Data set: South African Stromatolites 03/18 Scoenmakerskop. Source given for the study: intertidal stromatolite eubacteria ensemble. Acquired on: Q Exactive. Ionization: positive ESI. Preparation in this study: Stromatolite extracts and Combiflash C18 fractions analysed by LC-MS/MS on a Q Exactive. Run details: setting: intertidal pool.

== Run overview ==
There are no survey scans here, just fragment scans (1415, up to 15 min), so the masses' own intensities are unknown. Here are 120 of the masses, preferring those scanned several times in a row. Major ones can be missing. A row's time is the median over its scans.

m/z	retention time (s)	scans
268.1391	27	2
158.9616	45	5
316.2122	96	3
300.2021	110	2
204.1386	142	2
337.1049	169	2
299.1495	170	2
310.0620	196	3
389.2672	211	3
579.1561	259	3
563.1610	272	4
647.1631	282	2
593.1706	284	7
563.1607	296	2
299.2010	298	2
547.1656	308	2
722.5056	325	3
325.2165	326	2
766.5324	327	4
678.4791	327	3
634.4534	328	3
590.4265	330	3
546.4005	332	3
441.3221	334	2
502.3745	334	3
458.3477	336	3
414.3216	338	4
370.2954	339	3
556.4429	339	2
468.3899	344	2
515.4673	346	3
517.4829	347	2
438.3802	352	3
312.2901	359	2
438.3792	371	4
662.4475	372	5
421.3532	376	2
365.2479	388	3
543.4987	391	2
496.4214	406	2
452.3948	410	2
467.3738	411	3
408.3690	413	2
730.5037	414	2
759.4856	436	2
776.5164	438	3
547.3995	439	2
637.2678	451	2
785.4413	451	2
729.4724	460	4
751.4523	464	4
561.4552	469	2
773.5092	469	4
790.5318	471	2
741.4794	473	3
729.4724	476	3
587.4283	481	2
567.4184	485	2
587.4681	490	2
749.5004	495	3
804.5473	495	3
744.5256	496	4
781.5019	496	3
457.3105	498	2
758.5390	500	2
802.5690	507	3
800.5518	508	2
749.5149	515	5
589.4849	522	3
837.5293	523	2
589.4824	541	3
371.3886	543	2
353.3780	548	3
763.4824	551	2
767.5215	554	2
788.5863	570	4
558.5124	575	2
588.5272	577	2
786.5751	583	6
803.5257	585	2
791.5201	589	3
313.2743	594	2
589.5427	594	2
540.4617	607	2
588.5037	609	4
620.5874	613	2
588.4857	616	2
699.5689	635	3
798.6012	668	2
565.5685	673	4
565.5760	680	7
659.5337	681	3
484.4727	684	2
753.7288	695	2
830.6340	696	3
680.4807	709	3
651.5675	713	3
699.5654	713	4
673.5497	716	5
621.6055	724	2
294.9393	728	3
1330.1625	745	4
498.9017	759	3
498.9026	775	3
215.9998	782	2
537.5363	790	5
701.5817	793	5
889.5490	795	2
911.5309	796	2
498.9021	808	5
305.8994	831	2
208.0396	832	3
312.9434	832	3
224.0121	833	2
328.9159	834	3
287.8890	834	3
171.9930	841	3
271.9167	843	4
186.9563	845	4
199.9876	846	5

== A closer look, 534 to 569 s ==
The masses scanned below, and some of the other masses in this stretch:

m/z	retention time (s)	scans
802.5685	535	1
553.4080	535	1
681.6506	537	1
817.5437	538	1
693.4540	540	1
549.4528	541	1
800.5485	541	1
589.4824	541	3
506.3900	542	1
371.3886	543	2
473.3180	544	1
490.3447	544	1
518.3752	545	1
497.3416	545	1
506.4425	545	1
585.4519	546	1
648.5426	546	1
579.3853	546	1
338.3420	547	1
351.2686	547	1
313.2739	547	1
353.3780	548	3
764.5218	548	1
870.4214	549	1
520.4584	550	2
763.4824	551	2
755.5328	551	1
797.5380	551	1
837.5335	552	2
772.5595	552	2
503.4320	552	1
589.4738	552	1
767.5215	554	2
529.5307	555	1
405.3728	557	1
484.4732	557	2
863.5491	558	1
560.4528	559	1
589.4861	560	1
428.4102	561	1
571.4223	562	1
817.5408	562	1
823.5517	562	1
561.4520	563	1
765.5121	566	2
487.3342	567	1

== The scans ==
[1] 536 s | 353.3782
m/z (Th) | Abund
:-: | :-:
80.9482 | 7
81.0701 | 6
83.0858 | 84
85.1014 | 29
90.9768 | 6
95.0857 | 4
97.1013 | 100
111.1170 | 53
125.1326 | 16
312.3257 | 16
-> C24H49O+; most likely C24H48O as [M+H]+. No structure assigned. (p = 0.84). Likely class: Fatty Acyls.
Annotated peaks:
- 81.0701 = C6H9+
- 83.0858 = C6H11+
- 85.1014 = C6H13+
- 95.0857 = C7H11+
- 97.1013 = C7H13+
- 111.1170 = C8H15+
- 125.1326 = C9H17+

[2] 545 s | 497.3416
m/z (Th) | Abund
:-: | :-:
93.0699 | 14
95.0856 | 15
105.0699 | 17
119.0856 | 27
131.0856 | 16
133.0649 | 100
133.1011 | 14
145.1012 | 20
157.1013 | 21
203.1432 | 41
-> Tentatively CC(C=O)=CC=CC(C)=CC=CC(C)=CC=CC=C(C)C=CC=C(C)C=CC1=C(C)C(=O)CCC1(C)C or a related isomer (C35H44O2, [M+H]+). (p = 0.52). Likely class: Prenol lipids.
Ranked candidates:
- CC(C=O)=CC=CC(C)=CC=CC(C)=CC=CC=C(C)C=CC=C(C)C=CC1=C(C)C(=O)CCC1(C)C as [M+H]+, p=0.26
- CC(C=CC=C(C)C=CC(=O)C(C)(C)O)=CC=CC=C(C)C=CC=C(C)C=CC1=C(C)C(=O)CCC1(C)C as [M+H-H2O]+, p=0.05
- CC(=O)C=CC=CC(C)=CC=CC(C)=CC=CC=C(C)C=CC=C(C)C=CC1=C(C)C(=O)CCC1(C)C as [M+H]+ (in silico), p=0.05
- other, p=0.64
Annotated peaks:
- 93.0699 = C7H9+
- 95.0856 = C7H11+
- 105.0699 = C8H9+
- 119.0856 = C9H11+
- 131.0856 = C10H11+
- 133.0649 = C9H9O+
- 133.1011 = C10H13+
- 145.1012 = C11H13+
- 157.1013 = C12H13+
- 203.1432 = C14H19O+

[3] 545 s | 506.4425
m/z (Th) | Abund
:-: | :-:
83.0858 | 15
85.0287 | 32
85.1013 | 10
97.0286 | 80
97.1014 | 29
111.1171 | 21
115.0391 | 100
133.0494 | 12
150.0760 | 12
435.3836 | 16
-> Tentative composition C28H60NO6+. (p = 0.64).
Ranked candidates for C28H56O6 [M+NH4]+:
- 2-docosoxy-6-(hydroxymethyl)oxane-3,4,5-triol, CCCCCCCCCCCCCCCCCCCCCCOC1OC(CO)C(O)C(O)C1O, p=0.11
- other, p=0.89
Annotated peaks:
- 83.0858 = C6H11+
- 85.0287 = C4H5O2+
- 85.1013 = C6H13+
- 97.0286 = C5H5O2+
- 97.1014 = C7H13+
- 111.1171 = C8H15+
- 115.0391 = C5H7O3+
- 133.0494 = C5H9O4+
- 150.0760 = C5H12NO4+
- 435.3836 = C28H51O3+

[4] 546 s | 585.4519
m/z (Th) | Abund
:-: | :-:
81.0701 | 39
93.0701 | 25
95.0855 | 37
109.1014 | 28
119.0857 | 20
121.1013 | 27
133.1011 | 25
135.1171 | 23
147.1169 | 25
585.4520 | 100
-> The ion is C37H61O5+. (p = 0.96).
Annotated peaks:
- 81.0701 = C6H9+
- 93.0701 = C7H9+
- 95.0855 = C7H11+
- 109.1014 = C8H13+
- 119.0857 = C9H11+
- 121.1013 = C9H13+
- 133.1011 = C10H13+
- 135.1171 = C10H15+
- 147.1169 = C11H15+
- 585.4520 = C37H61O5+ (precursor)

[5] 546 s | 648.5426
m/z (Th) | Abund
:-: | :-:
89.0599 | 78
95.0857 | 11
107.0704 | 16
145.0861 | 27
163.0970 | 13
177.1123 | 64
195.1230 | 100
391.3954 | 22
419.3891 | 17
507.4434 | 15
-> Ranked ion formulas (unconfirmed): C36H74NO8+, score 0.38. Fragments with one fitting formula: 163.0970 C7H15O4+, 145.0861 C7H13O3+, 107.0704 C4H11O3+, 95.0857 C7H11+, 89.0599 C4H9O2+.

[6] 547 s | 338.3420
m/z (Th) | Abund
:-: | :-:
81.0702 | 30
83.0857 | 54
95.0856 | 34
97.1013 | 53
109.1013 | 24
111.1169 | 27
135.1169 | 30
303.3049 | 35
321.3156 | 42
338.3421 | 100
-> C22H44NO+; most likely C22H43NO as [M+H]+. No structure assigned. (p = 0.97). Likely class: Fatty Acyls.
Annotated peaks:
- 81.0702 = C6H9+
- 83.0857 = C6H11+
- 95.0856 = C7H11+
- 97.1013 = C7H13+
- 109.1013 = C8H13+
- 111.1169 = C8H15+
- 135.1169 = C10H15+
- 303.3049 = C22H39+ (loss of H2O + NH3)
- 321.3156 = C22H41O+ (loss of NH3)
- 338.3421 = C22H44NO+ (precursor)

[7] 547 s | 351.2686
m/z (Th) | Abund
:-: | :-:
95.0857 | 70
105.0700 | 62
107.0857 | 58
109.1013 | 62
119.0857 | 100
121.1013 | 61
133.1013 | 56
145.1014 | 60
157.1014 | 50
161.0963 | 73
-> The ion is C25H35O+. (p = 1.00). Likely class: Prenol lipids.
Annotated peaks:
- 95.0857 = C7H11+
- 105.0700 = C8H9+
- 107.0857 = C8H11+
- 109.1013 = C8H13+
- 119.0857 = C9H11+
- 121.1013 = C9H13+
- 133.1013 = C10H13+
- 145.1014 = C11H13+
- 157.1014 = C12H13+ (loss of C13H22O)
- 161.0963 = C11H13O+ (loss of C14H22)

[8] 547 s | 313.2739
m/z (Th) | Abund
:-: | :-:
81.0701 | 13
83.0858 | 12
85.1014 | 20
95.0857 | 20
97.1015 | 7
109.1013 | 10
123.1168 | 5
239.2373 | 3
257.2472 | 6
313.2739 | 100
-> The ion is C19H37O3+. (p = 1.00). Likely class: Glycerolipids.
Annotated peaks:
- 81.0701 = C6H9+
- 83.0858 = C6H11+
- 85.1014 = C6H13+
- 95.0857 = C7H11+
- 97.1015 = C7H13+
- 109.1013 = C8H13+
- 123.1168 = C9H15+ (loss of C10H22O3)
- 239.2373 = C16H31O+ (loss of C3H6O2)
- 257.2472 = C16H33O2+ (loss of C3H4O)
- 313.2739 = C19H37O3+ (precursor)

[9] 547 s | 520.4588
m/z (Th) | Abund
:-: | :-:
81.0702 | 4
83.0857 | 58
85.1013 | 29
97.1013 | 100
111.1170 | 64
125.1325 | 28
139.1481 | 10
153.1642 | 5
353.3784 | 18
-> C29H62NO6+; most likely C29H58O6 as [M+NH4]+. No structure assigned. (p = 0.94).
Annotated peaks:
- 81.0702 = C6H9+
- 83.0857 = C6H11+
- 85.1013 = C6H13+
- 97.1013 = C7H13+
- 111.1170 = C8H15+
- 125.1325 = C9H17+
- 139.1481 = C10H19+
- 153.1642 = C11H21+
- 353.3784 = C24H49O+ (loss of C5H13NO5)

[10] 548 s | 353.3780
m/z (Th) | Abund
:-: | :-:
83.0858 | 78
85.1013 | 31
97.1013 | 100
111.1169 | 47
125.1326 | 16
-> The ion is C24H49O+. (p = 0.97). Likely class: Fatty Acyls.
Annotated peaks:
- 83.0858 = C6H11+
- 85.1013 = C6H13+
- 97.1013 = C7H13+
- 111.1169 = C8H15+
- 125.1326 = C9H17+

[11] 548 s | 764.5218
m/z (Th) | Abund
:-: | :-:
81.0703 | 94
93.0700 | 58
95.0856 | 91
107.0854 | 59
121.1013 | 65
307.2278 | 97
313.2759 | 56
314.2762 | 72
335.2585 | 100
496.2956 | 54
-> Tentative composition C43H75NO8P+. (p = 0.58).
Annotated peaks:
- 81.0703 = C6H9+
- 93.0700 = C7H9+
- 95.0856 = C7H11+
- 107.0854 = C8H11+
- 121.1013 = C9H13+
- 307.2278 = C19H31O3+
- 313.2759 = C22H35N+•
- 335.2585 = C21H35O3+
- 496.2956 = C27H45O6P+•

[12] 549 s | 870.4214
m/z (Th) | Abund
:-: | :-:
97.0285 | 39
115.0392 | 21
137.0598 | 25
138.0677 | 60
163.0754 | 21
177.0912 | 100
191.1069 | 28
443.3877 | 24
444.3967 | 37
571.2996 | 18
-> Fragments with one fitting formula: 115.0392 C5H7O3+, 97.0285 C5H5O2+.

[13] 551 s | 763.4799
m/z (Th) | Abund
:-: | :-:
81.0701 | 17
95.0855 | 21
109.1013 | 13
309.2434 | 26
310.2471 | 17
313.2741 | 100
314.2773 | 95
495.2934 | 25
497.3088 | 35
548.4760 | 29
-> Fragments with one fitting formula: 109.1013 C8H13+, 95.0855 C7H11+, 81.0701 C6H9+.

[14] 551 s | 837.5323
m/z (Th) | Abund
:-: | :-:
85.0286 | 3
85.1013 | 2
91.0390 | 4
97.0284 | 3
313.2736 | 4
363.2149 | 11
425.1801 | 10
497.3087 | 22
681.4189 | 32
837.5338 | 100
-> Fragments with one fitting formula: 97.0284 C5H5O2+, 91.0390 C3H7O3+, 85.1013 C6H13+, 85.0286 C4H5O2+.

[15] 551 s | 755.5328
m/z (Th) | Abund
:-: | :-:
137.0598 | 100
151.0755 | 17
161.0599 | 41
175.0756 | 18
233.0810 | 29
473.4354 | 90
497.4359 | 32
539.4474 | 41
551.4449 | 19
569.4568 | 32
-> Ranked ion formulas (unconfirmed): C41H76N2O8P+, score 0.20.

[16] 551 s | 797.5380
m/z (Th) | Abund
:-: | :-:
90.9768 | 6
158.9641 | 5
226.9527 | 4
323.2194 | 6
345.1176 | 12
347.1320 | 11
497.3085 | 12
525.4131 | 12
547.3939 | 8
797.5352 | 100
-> No annotation.

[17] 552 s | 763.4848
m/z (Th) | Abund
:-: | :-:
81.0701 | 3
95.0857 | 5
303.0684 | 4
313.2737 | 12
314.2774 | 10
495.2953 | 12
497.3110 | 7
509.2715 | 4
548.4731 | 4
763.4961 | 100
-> Fragments with one fitting formula: 95.0857 C7H11+, 81.0701 C6H9+.

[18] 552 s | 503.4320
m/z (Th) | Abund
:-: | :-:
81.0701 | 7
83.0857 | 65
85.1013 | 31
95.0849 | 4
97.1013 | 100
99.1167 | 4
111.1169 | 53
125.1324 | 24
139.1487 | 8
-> Comes out with scan 9, and together they fit one molecule, C29H58O6, as [M+NH4]+ there and [M+H]+ here. That would make the ion C29H59O6+.
Annotated peaks:
- 81.0701 = C6H9+
- 83.0857 = C6H11+
- 85.1013 = C6H13+
- 95.0849 = C7H11+
- 97.1013 = C7H13+
- 99.1167 = C7H15+
- 111.1169 = C8H15+
- 125.1324 = C9H17+
- 139.1487 = C10H19+

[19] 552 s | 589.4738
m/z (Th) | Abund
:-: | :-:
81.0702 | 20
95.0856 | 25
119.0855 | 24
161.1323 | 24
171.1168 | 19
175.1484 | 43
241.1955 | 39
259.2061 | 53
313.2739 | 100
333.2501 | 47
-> Fragments with one fitting formula: 171.1168 C13H15+, 161.1323 C12H17+, 119.0855 C9H11+, 95.0856 C7H11+, 81.0702 C6H9+.

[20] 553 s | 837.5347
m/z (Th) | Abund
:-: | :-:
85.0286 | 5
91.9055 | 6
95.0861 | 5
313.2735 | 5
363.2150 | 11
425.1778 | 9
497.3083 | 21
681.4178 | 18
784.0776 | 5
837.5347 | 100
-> Fragments with one fitting formula: 95.0861 C7H11+, 85.0286 C4H5O2+.

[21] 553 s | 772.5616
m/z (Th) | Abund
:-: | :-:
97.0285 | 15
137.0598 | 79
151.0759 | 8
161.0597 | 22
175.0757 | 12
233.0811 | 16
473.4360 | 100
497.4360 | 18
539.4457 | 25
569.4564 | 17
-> Fragments with one fitting formula: 151.0759 C9H11O2+, 97.0285 C5H5O2+.

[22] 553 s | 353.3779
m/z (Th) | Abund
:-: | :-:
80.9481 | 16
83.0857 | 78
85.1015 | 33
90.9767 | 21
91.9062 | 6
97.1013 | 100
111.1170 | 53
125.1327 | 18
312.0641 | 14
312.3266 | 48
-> C24H49O+; most likely C24H48O as [M+H]+. No structure assigned. (p = 0.81). Likely class: Fatty Acyls.
Annotated peaks:
- 83.0857 = C6H11+
- 85.1015 = C6H13+
- 97.1013 = C7H13+
- 111.1170 = C8H15+
- 125.1327 = C9H17+

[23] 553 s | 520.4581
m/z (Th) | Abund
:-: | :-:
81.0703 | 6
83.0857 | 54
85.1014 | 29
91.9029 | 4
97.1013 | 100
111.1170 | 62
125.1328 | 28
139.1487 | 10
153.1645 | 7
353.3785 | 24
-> C29H62NO6+; most likely C29H58O6 as [M+NH4]+. No structure assigned. (p = 0.94).
Annotated peaks:
- 81.0703 = C6H9+
- 83.0857 = C6H11+
- 85.1014 = C6H13+
- 97.1013 = C7H13+
- 111.1170 = C8H15+
- 125.1328 = C9H17+
- 139.1487 = C10H19+
- 153.1645 = C11H21+
- 353.3785 = C24H49O+ (loss of C5H13NO5)

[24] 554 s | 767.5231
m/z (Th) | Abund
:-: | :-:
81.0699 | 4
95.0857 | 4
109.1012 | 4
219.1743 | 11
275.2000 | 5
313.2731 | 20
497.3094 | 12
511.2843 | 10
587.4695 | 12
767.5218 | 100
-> Fragments with one fitting formula: 109.1012 C8H13+, 95.0857 C7H11+, 81.0699 C6H9+.

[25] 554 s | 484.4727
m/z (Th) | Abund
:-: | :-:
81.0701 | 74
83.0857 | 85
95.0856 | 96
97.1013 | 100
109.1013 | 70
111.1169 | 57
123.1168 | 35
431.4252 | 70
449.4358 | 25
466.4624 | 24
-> The ion is C30H62NO3+. (p = 0.99).
Annotated peaks:
- 81.0701 = C6H9+
- 83.0857 = C6H11+
- 95.0856 = C7H11+
- 97.1013 = C7H13+
- 109.1013 = C8H13+
- 111.1169 = C8H15+
- 123.1168 = C9H15+
- 431.4252 = C30H55O+ (loss of 2 H2O + NH3)
- 449.4358 = C30H57O2+ (loss of H2O + NH3)
- 466.4624 = C30H60NO2+ (loss of H2O)

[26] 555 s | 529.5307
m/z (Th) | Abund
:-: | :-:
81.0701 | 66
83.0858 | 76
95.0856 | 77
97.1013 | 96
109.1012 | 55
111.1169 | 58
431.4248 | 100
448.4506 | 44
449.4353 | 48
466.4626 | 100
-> Ranked ion formulas (unconfirmed): C32H69N2O3+, score 0.43. Fragments with one fitting formula: 111.1169 C8H15+, 109.1012 C8H13+, 97.1013 C7H13+, 95.0856 C7H11+, 83.0858 C6H11+, 81.0701 C6H9+.

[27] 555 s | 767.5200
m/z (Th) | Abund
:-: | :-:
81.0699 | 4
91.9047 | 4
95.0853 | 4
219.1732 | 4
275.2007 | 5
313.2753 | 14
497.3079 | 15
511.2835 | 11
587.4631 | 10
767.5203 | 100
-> Fragments with one fitting formula: 95.0853 C7H11+, 81.0699 C6H9+.

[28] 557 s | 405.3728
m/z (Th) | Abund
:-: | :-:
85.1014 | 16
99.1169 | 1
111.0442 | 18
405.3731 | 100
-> C27H49O2+; most likely C27H48O2 as [M+H]+. No structure assigned. (p = 0.87).
Ranked candidates for C27H48O2 [M+H]+:
- 4-henicosoxyphenol, CCCCCCCCCCCCCCCCCCCCCOc1ccc(O)cc1, p=0.17
- 3-henicosoxyphenol, CCCCCCCCCCCCCCCCCCCCCOc1cccc(O)c1, p=0.05
- other, p=0.78
Annotated peaks:
- 85.1014 = C6H13+
- 99.1169 = C7H15+
- 111.0442 = C6H7O2+
- 405.3731 = C27H49O2+ (precursor)

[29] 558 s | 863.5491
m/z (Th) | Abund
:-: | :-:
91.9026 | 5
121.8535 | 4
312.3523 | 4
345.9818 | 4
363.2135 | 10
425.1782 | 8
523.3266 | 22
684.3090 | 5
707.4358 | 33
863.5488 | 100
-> Unassigned.

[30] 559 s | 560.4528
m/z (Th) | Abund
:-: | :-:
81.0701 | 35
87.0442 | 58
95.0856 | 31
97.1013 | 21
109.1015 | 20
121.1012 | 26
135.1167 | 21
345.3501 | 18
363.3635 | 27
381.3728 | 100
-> C31H62NO7+; most likely C31H58O7 as [M+NH4]+. No structure assigned. (p = 0.81).
Annotated peaks:
- 81.0701 = C6H9+
- 87.0442 = C4H7O2+
- 95.0856 = C7H11+
- 97.1013 = C7H13+
- 109.1015 = C8H13+
- 121.1012 = C9H13+
- 135.1167 = C10H15+
- 363.3635 = C25H47O+ (loss of C6H15NO6)
- 381.3728 = C25H49O2+ (loss of C6H13NO5)

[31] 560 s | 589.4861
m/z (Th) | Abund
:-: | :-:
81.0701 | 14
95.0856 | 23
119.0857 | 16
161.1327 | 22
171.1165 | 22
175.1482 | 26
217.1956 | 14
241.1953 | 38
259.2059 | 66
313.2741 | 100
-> C37H65O5+; most likely C37H64O5 as [M+H]+. No structure assigned. (p = 0.89). Likely class: Glycerolipids.
Annotated peaks:
- 81.0701 = C6H9+
- 95.0856 = C7H11+
- 119.0857 = C9H11+
- 161.1327 = C12H17+
- 171.1165 = C13H15+
- 175.1482 = C13H19+
- 217.1956 = C16H25+
- 241.1953 = C18H25+
- 259.2059 = C18H27O+
- 313.2741 = C19H37O3+

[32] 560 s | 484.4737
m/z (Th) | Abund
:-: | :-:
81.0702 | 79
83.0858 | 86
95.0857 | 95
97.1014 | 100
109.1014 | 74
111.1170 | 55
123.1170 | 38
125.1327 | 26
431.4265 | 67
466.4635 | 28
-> The ion is C30H62NO3+. (p = 0.99).
Annotated peaks:
- 81.0702 = C6H9+
- 83.0858 = C6H11+
- 95.0857 = C7H11+
- 97.1014 = C7H13+
- 109.1014 = C8H13+
- 111.1170 = C8H15+
- 123.1170 = C9H15+
- 125.1327 = C9H17+
- 431.4265 = C30H55O+ (loss of 2 H2O + NH3)
- 466.4635 = C30H60NO2+ (loss of H2O)

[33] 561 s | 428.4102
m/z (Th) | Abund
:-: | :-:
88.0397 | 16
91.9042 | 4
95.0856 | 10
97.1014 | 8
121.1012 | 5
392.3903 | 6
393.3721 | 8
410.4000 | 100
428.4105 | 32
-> C26H54NO3+; most likely C26H53NO3 as [M+H]+. No structure assigned. (p = 0.91).
Annotated peaks:
- 88.0397 = C3H6NO2+
- 95.0856 = C7H11+
- 97.1014 = C7H13+
- 121.1012 = C9H13+
- 392.3903 = C26H50NO+ (loss of 2 H2O)
- 393.3721 = C26H49O2+ (loss of H2O + NH3)
- 410.4000 = C26H52NO2+ (loss of H2O)
- 428.4105 = C26H54NO3+ (precursor)

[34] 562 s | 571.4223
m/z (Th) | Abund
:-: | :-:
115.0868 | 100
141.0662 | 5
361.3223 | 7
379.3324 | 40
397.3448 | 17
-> Tentative composition C33H55N4O4+. (p = 0.79).
Annotated peaks:
- 115.0868 = C5H11N2O+
- 141.0662 = C6H9N2O2+
- 361.3223 = C23H41N2O+
- 379.3324 = C23H43N2O2+ (loss of C10H12N2O2)
- 397.3448 = C26H43N3+•

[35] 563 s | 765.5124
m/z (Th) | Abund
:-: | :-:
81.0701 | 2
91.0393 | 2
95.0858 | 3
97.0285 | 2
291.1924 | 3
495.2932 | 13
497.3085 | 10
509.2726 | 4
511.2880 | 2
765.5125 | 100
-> Fragments with one fitting formula: 97.0285 C5H5O2+, 95.0858 C7H11+, 91.0393 C3H7O3+, 81.0701 C6H9+.

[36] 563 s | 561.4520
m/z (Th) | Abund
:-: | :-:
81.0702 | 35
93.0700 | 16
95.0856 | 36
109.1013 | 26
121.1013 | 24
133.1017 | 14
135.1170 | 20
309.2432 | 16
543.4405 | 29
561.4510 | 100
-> The ion is C35H61O5+. (p = 0.99). Likely class: Glycerolipids.
Annotated peaks:
- 81.0702 = C6H9+
- 93.0700 = C7H9+
- 95.0856 = C7H11+
- 109.1013 = C8H13+
- 121.1013 = C9H13+
- 133.1017 = C10H13+
- 135.1170 = C10H15+
- 309.2432 = C19H33O3+
- 543.4405 = C35H59O4+ (loss of H2O)
- 561.4510 = C35H61O5+ (precursor)

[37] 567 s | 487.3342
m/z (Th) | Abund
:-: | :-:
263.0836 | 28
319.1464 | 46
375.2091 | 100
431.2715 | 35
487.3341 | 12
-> C30H48O3P+; most likely C30H47O3P as [M+H]+. No structure assigned. (p = 0.98). Likely class: Benzene and substituted derivatives.
Ranked candidates for C30H47O3P [M+H]+:
- CCP(=O)(Oc1ccc(C(C)(C)C)cc1C(C)(C)C)Oc1ccc(C(C)(C)C)cc1C(C)(C)C (in silico), p=0.08
- bis(2,4-ditert-butyl-6-methylphenyl) hydrogen phosphite, Cc1cc(C(C)(C)C)cc(C(C)(C)C)c1OP(O)Oc1c(C)cc(C(C)(C)C)cc1C(C)(C)C, p=0.06
- bis(2,4-ditert-butylphenyl) ethyl phosphite, CCOP(Oc1ccc(C(C)(C)C)cc1C(C)(C)C)Oc1ccc(C(C)(C)C)cc1C(C)(C)C, p=0.04
- bis(2,6-ditert-butyl-4-methylphenyl) hydrogen phosphite, Cc1cc(C(C)(C)C)c(OP(O)Oc2c(C(C)(C)C)cc(C)cc2C(C)(C)C)c(C(C)(C)C)c1, p=0.04
- other, p=0.78
Annotated peaks:
- 263.0836 = C14H16O3P+
- 319.1464 = C18H24O3P+ (loss of C12H24)
- 375.2091 = C22H32O3P+ (loss of C8H16)
- 431.2715 = C26H40O3P+ (loss of C4H8)
- 487.3341 = C30H48O3P+ (precursor)

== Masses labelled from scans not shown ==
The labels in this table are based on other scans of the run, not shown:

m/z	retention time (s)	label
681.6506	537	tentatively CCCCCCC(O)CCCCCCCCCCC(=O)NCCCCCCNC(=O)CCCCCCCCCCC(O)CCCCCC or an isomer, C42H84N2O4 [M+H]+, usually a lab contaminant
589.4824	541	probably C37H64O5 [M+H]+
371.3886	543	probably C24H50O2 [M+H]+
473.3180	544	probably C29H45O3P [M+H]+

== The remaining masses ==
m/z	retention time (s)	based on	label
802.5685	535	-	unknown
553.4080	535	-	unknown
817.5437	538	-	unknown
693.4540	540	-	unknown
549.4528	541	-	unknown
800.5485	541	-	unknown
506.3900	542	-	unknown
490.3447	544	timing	probably [M+NH4]+ of the molecule that gives 473.3180 (C29H45O3P)
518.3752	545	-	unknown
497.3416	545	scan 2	tentatively CC(C=O)=CC=CC(C)=CC=CC(C)=CC=CC=C(C)C=CC=C(C)C=CC1=C(C)C(=O)CCC1(C)C or an isomer, C35H44O2 [M+H]+
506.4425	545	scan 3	tentatively C28H60NO6+
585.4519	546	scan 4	C37H61O5+
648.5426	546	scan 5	unknown
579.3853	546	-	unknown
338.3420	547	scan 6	probably C22H43NO [M+H]+
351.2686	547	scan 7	C25H35O+
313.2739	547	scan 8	C19H37O3+
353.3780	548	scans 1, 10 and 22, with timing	probably [M+H-H2O]+ of the molecule that gives 371.3886 (C24H50O2)
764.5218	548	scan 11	tentatively C43H75NO8P+
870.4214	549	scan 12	unknown
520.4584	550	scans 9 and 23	probably C29H58O6 [M+NH4]+
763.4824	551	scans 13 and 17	unknown
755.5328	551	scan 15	unknown
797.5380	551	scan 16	unknown
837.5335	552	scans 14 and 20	unknown
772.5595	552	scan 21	unknown
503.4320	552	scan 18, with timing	probably [M+H]+ of the molecule that gives 520.4584 (C29H58O6)
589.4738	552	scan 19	unknown
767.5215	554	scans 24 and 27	unknown
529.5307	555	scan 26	unknown
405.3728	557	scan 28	probably C27H48O2 [M+H]+
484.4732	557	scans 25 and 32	C30H62NO3+
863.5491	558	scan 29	unknown
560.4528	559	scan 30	probably C31H58O7 [M+NH4]+
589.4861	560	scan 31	probably C37H64O5 [M+H]+
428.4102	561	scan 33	probably C26H53NO3 [M+H]+
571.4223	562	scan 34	tentatively C33H55N4O4+
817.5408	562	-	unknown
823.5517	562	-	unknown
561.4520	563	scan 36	C35H61O5+
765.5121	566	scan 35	unknown
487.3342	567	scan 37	probably C30H47O3P [M+H]+

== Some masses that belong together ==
- At 543 s, 2 masses probably come from one molecule, C24H50O2: 371.3886 [M+H]+ and 353.3780 [M+H-H2O]+.
- At 544 s, 2 masses probably come from one molecule, C29H45O3P: 473.3180 [M+H]+ and 490.3447 [M+NH4]+.
- At 550 s, 2 masses probably come from one molecule, C29H58O6: 520.4584 [M+NH4]+ and 503.4320 [M+H]+.